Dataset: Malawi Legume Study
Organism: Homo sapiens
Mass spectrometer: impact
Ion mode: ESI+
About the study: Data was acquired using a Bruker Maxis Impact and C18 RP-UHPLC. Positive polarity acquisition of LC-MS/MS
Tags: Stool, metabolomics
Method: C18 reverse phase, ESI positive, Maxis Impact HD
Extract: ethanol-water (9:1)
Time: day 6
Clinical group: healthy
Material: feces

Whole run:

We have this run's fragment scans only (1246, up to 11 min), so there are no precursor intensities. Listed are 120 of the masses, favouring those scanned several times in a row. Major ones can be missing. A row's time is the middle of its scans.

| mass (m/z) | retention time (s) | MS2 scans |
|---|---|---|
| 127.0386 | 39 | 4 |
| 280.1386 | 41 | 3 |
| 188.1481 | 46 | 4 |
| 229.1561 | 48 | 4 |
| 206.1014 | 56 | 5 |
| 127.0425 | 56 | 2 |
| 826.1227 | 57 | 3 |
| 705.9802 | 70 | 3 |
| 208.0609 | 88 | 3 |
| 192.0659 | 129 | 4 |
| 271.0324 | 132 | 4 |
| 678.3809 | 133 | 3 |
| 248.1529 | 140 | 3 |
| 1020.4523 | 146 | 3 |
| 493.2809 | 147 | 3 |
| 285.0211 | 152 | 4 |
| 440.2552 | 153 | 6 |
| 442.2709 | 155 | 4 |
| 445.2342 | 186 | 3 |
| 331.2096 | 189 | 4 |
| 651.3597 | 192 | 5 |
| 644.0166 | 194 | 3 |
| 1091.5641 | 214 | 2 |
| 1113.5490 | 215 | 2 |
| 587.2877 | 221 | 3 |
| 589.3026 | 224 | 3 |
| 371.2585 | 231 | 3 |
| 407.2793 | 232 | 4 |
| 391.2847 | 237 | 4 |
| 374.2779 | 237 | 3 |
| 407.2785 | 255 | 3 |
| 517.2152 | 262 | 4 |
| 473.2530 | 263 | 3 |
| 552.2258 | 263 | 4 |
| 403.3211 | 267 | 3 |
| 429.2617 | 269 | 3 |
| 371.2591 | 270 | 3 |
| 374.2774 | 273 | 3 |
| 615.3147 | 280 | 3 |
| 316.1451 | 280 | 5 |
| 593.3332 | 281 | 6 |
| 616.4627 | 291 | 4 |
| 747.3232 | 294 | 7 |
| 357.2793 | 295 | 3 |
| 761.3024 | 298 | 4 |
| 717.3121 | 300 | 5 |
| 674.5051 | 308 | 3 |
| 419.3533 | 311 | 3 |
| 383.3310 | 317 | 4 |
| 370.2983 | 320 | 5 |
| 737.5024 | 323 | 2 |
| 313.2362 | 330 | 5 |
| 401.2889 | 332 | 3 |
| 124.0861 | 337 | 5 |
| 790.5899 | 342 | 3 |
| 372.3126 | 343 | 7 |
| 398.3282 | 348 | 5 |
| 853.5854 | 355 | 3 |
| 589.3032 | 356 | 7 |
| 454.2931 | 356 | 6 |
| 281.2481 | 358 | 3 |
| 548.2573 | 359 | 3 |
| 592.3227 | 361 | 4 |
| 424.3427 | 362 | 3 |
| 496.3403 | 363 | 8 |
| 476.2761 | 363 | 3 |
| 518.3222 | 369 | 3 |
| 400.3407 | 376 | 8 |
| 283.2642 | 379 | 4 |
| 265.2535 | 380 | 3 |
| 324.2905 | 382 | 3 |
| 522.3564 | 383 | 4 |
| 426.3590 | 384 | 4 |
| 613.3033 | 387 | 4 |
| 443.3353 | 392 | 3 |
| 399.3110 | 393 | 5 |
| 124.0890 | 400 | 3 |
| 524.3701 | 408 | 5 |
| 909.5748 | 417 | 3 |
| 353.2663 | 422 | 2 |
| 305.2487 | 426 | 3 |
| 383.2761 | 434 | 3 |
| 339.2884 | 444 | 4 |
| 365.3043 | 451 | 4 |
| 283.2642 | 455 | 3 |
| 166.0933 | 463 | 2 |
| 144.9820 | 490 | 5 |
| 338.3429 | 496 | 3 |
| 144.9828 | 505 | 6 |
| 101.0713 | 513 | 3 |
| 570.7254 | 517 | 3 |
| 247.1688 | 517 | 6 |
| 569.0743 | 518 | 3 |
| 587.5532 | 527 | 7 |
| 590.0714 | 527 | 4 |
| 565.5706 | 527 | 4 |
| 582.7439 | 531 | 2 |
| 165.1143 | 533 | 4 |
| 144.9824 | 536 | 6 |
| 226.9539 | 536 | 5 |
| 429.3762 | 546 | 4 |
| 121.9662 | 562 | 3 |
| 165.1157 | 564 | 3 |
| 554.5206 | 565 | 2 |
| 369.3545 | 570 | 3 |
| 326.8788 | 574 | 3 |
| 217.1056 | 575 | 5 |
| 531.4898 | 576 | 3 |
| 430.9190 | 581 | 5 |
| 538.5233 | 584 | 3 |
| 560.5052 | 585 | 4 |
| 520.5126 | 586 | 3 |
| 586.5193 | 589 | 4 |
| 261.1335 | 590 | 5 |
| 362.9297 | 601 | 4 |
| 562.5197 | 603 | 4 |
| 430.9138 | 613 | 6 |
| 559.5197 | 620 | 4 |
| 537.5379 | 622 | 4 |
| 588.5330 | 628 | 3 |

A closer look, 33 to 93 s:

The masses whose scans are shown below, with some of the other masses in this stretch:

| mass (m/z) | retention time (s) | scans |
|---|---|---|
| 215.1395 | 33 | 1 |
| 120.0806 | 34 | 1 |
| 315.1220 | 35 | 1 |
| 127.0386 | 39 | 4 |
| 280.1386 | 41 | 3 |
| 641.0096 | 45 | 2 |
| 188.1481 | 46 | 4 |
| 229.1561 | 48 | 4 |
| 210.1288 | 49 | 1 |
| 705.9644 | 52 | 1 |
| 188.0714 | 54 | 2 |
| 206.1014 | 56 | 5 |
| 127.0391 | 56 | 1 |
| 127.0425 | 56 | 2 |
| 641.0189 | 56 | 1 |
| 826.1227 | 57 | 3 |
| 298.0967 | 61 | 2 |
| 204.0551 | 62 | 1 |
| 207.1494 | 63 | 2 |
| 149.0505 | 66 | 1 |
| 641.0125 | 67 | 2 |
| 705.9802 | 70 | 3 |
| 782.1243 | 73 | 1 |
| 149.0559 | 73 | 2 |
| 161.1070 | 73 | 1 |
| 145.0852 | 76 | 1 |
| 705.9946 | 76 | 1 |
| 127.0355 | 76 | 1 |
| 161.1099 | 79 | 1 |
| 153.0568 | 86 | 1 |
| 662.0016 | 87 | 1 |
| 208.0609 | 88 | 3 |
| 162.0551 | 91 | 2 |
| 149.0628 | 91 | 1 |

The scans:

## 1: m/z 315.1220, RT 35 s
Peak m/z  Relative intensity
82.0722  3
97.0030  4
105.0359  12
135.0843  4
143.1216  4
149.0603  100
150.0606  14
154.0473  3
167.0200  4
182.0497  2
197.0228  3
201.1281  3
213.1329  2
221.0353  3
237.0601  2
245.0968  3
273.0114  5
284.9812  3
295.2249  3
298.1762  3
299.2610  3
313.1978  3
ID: [M+H]+ of C18H18O5, probably Diethylene glycol dibenzoate, O=C(OCCOCCOC(=O)c1ccccc1)c1ccccc1. This scan alone may not settle the call.
Peak formulas, by exact mass:
- 149.0603 C9H9O2+ (*CCOC(=O)c1ccccc1)
Candidates for C18H18O5 [M+H]+, with the chance of each:
- 0.86 Diethylene glycol dibenzoate, O=C(OCCOCCOC(=O)c1ccccc1)c1ccccc1
- 0.14 other

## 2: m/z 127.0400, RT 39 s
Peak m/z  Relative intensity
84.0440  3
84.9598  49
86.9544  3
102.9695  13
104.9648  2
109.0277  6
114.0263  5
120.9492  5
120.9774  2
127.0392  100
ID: Likely inorganic or metal-containing ion.

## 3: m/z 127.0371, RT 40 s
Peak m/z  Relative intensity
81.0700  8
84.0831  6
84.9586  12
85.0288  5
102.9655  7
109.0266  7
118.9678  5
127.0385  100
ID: Likely inorganic or metal-containing ion. This scan alone may not settle the call.

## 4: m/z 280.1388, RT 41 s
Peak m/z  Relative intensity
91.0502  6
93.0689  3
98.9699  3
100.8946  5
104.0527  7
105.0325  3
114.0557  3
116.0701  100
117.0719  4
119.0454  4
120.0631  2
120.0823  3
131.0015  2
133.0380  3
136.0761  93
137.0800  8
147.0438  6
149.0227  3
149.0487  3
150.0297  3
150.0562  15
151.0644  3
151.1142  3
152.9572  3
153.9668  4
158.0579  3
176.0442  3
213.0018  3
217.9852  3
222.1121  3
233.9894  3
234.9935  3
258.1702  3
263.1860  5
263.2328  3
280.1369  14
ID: Candidate ion formulas, none certain: C11H22NO7+, score 0.73. Assuming C11H22NO7+: assigned ions: 150.0562 C8H8NO2+, 147.0438 C9H7O2+. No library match.

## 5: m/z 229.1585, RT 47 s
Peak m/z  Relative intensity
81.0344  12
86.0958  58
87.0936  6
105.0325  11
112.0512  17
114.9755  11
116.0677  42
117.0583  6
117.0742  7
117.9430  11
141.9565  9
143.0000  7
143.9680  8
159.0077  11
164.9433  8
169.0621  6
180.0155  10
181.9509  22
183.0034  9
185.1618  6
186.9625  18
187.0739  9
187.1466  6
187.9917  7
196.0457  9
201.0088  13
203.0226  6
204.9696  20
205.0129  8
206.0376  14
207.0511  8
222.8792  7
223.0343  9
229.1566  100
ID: Small ions: 81.0344 C5H5O+. Formula: undetermined. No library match.

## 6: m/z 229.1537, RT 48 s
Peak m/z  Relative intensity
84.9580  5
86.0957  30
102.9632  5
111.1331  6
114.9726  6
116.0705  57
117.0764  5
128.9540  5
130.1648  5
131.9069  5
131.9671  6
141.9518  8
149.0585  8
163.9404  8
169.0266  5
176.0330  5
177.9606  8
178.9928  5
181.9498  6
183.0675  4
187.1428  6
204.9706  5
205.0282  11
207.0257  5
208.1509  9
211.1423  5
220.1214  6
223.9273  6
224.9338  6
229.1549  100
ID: Best ion formula, uncertain: C11H21N2O3+.

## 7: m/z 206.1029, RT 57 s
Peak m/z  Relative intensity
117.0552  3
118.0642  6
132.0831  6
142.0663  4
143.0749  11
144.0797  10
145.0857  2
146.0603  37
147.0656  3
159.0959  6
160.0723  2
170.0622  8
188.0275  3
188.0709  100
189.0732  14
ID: Best ion formula, uncertain: C8H16NO5+. This spectrum alone may not be enough to confirm it. Much of the strong signal is not assigned to this ion.

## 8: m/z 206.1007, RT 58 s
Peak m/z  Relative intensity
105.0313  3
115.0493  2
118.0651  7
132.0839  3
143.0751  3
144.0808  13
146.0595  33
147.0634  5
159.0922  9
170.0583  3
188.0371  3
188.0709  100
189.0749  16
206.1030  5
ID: Small ions: 144.0808 C10H10N+, 118.0651 C8H8N+. Formula: undetermined. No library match.

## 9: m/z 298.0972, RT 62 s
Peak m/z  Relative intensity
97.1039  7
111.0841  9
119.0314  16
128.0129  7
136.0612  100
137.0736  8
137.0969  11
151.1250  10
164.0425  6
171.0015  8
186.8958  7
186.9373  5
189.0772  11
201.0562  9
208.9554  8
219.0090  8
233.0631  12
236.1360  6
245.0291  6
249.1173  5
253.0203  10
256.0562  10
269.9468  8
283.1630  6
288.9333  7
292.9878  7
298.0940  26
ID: [M+H]+ of C11H15N5O3S; best candidate, uncertain: 5'-methylthioadenosine, CSCC1OC(n2cnc3c(N)ncnc32)C(O)C1O. This scan alone may not settle the call.
Peak formulas, by exact mass:
- 136.0612 C5H6N5+ loss of C6H10O3S
- 189.0772 C9H9N4O+ loss of C2H7NO2S
- 298.0940 C11H16N5O3S+ precursor
Candidates for C11H15N5O3S [M+H]+, with the chance of each:
- 0.51 5'-methylthioadenosine, CSCC1OC(n2cnc3c(N)ncnc32)C(O)C1O
- 0.11 CSC1C(O)C(CO)OC1n1cnc2c(N)ncnc21
- 0.04 CC1(n2cnc3c(N)ncnc32)OC(CO)C(O)C1S
- 0.34 other

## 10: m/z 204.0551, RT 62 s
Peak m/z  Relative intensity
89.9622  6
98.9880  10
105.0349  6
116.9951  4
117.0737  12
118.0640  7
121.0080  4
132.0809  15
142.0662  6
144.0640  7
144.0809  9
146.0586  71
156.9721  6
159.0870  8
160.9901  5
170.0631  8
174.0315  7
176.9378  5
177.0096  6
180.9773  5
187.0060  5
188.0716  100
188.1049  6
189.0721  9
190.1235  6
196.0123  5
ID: Likely calcium adduct ion: CaC6H14NO4+.

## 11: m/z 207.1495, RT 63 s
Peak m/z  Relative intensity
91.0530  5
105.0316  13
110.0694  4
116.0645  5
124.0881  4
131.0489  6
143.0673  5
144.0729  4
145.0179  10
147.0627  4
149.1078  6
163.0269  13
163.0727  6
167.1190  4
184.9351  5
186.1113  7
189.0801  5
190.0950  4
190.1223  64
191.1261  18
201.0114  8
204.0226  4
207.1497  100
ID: Likely formula C12H18N2O ([M+H]+, ion C12H19N2O+).
Peak formulas, by exact mass:
- 91.0530 C7H7+ loss of C5H12N2O
- 149.1078 C9H13N2+ loss of C3H6O
- 167.1190 C9H15N2O+ loss of C3H4
- 190.1223 C12H16NO+ loss of NH3
- 207.1497 C12H19N2O+ precursor
Candidates for C12H18N2O [M+H]+, with the chance of each:
- 0.24 N-(5-aminopentyl)benzamide, NCCCCCNC(=O)c1ccccc1
- 0.04 N-(4-aminobutyl)-N-methylbenzamide, CN(CCCCN)C(=O)c1ccccc1
- 0.72 other

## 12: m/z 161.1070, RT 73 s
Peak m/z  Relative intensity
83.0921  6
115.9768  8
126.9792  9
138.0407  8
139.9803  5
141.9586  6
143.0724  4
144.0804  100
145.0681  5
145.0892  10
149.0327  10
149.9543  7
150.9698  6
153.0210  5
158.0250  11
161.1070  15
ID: Likely formula C10H12N2 ([M+H]+, ion C10H13N2+). Class: Indoles and derivatives. This scan alone may not settle the call.
Peak formulas, by exact mass:
- 144.0804 C10H10N+ loss of NH3
- 161.1070 C10H13N2+ precursor
Candidates for C10H12N2 [M+H]+, with the chance of each:
- 0.31 Tryptamine, NCCc1c[nH]c2ccccc12
- 0.03 1-(1H-indol-3-yl)ethanamine, CC(N)c1c[nH]c2ccccc12
- 0.66 other

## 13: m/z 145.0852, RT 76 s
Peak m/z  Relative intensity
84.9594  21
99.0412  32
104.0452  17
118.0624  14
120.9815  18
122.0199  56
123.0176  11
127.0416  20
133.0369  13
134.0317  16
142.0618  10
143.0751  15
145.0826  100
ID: Best ion formula, uncertain: C7H13O3+. This scan alone may not settle the call.

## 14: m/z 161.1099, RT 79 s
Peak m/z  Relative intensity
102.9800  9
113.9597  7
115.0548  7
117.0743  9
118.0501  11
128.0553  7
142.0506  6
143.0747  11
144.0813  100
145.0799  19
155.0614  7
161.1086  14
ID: Best ion formula, uncertain: C7H17N2S+. This scan alone may not settle the call.

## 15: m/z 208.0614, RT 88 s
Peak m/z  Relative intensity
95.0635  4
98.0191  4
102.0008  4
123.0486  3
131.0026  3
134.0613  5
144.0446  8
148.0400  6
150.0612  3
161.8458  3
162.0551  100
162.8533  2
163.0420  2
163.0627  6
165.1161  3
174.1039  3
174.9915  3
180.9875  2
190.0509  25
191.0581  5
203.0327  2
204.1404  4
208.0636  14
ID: Likely formula C10H9NO4 ([M+H]+, ion C10H10NO4+).
Peak formulas, by exact mass:
- 134.0613 C8H8NO+ loss of C2H2O3
- 144.0446 C9H6NO+ loss of CH2O2 + H2O
- 148.0400 C8H6NO2+ loss of C2H4O2
- 162.0551 C9H8NO2+ loss of CH2O2
- 190.0509 C10H8NO3+ loss of H2O
Candidates for C10H9NO4 [M+H]+, with the chance of each:
- 0.08 2-(6-hydroxy-2-oxo-1,3-dihydroindol-3-yl)acetic acid, O=C(O)CC1C(=O)Nc2cc(O)ccc21
- 0.07 2-(7-hydroxy-2-oxo-1,3-dihydroindol-3-yl)acetic acid, O=C(O)CC1C(=O)Nc2c(O)cccc21
- 0.05 2-(5-hydroxy-2-oxo-1,3-dihydroindol-3-yl)acetic acid, O=C(O)CC1C(=O)Nc2ccc(O)cc21 (in silico)
- 0.80 other

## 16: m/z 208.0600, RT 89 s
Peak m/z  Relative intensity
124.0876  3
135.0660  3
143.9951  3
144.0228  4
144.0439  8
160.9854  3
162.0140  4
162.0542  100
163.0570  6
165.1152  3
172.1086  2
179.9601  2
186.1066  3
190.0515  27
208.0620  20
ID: Likely formula C10H9NO4 ([M+H]+, ion C10H10NO4+). This scan alone may not settle the call.
Peak formulas, by exact mass:
- 144.0439 C9H6NO+ loss of CH2O2 + H2O
- 162.0542 C9H8NO2+ loss of CH2O2
- 190.0515 C10H8NO3+ loss of H2O
- 208.0620 C10H10NO4+ precursor

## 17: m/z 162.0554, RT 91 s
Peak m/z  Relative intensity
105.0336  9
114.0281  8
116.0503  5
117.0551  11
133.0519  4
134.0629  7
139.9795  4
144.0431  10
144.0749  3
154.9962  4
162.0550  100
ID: Ion formula C9H8NO2+; adduct and structure open. May be an in-source fragment.

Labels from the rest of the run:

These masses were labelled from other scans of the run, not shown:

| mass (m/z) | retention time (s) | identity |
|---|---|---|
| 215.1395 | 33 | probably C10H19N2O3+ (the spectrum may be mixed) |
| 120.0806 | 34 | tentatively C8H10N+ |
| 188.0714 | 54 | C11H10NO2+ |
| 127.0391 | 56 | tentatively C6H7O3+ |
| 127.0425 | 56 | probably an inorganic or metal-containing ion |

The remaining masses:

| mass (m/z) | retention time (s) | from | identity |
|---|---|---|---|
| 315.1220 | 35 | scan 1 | likely Diethylene glycol dibenzoate, C18H18O5 [M+H]+, usually a lab contaminant |
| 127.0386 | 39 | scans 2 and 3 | probably an inorganic or metal-containing ion |
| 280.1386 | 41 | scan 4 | unknown |
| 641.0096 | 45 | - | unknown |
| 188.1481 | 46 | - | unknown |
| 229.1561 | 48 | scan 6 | tentatively C11H21N2O3+ |
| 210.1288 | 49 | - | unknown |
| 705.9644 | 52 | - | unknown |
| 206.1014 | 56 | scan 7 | tentatively C8H16NO5+ (the spectrum may be mixed) |
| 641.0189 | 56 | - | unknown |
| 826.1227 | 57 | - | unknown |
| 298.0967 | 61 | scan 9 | tentatively 5'-methylthioadenosine, C11H15N5O3S [M+H]+ |
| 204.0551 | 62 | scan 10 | probably a calcium adduct ion |
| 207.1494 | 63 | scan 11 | probably C12H18N2O [M+H]+ |
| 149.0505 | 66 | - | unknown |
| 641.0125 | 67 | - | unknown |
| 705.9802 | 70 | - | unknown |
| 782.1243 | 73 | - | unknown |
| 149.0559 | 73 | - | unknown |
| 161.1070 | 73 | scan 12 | probably C10H12N2 [M+H]+ |
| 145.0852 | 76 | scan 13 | tentatively C7H13O3+ |
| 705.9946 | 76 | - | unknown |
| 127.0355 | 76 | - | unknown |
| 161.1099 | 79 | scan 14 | tentatively C7H17N2S+ |
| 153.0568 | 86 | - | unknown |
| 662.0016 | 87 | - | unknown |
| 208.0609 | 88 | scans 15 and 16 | probably C10H9NO4 [M+H]+ |
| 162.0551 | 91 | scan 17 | probably C9H8NO2+ |
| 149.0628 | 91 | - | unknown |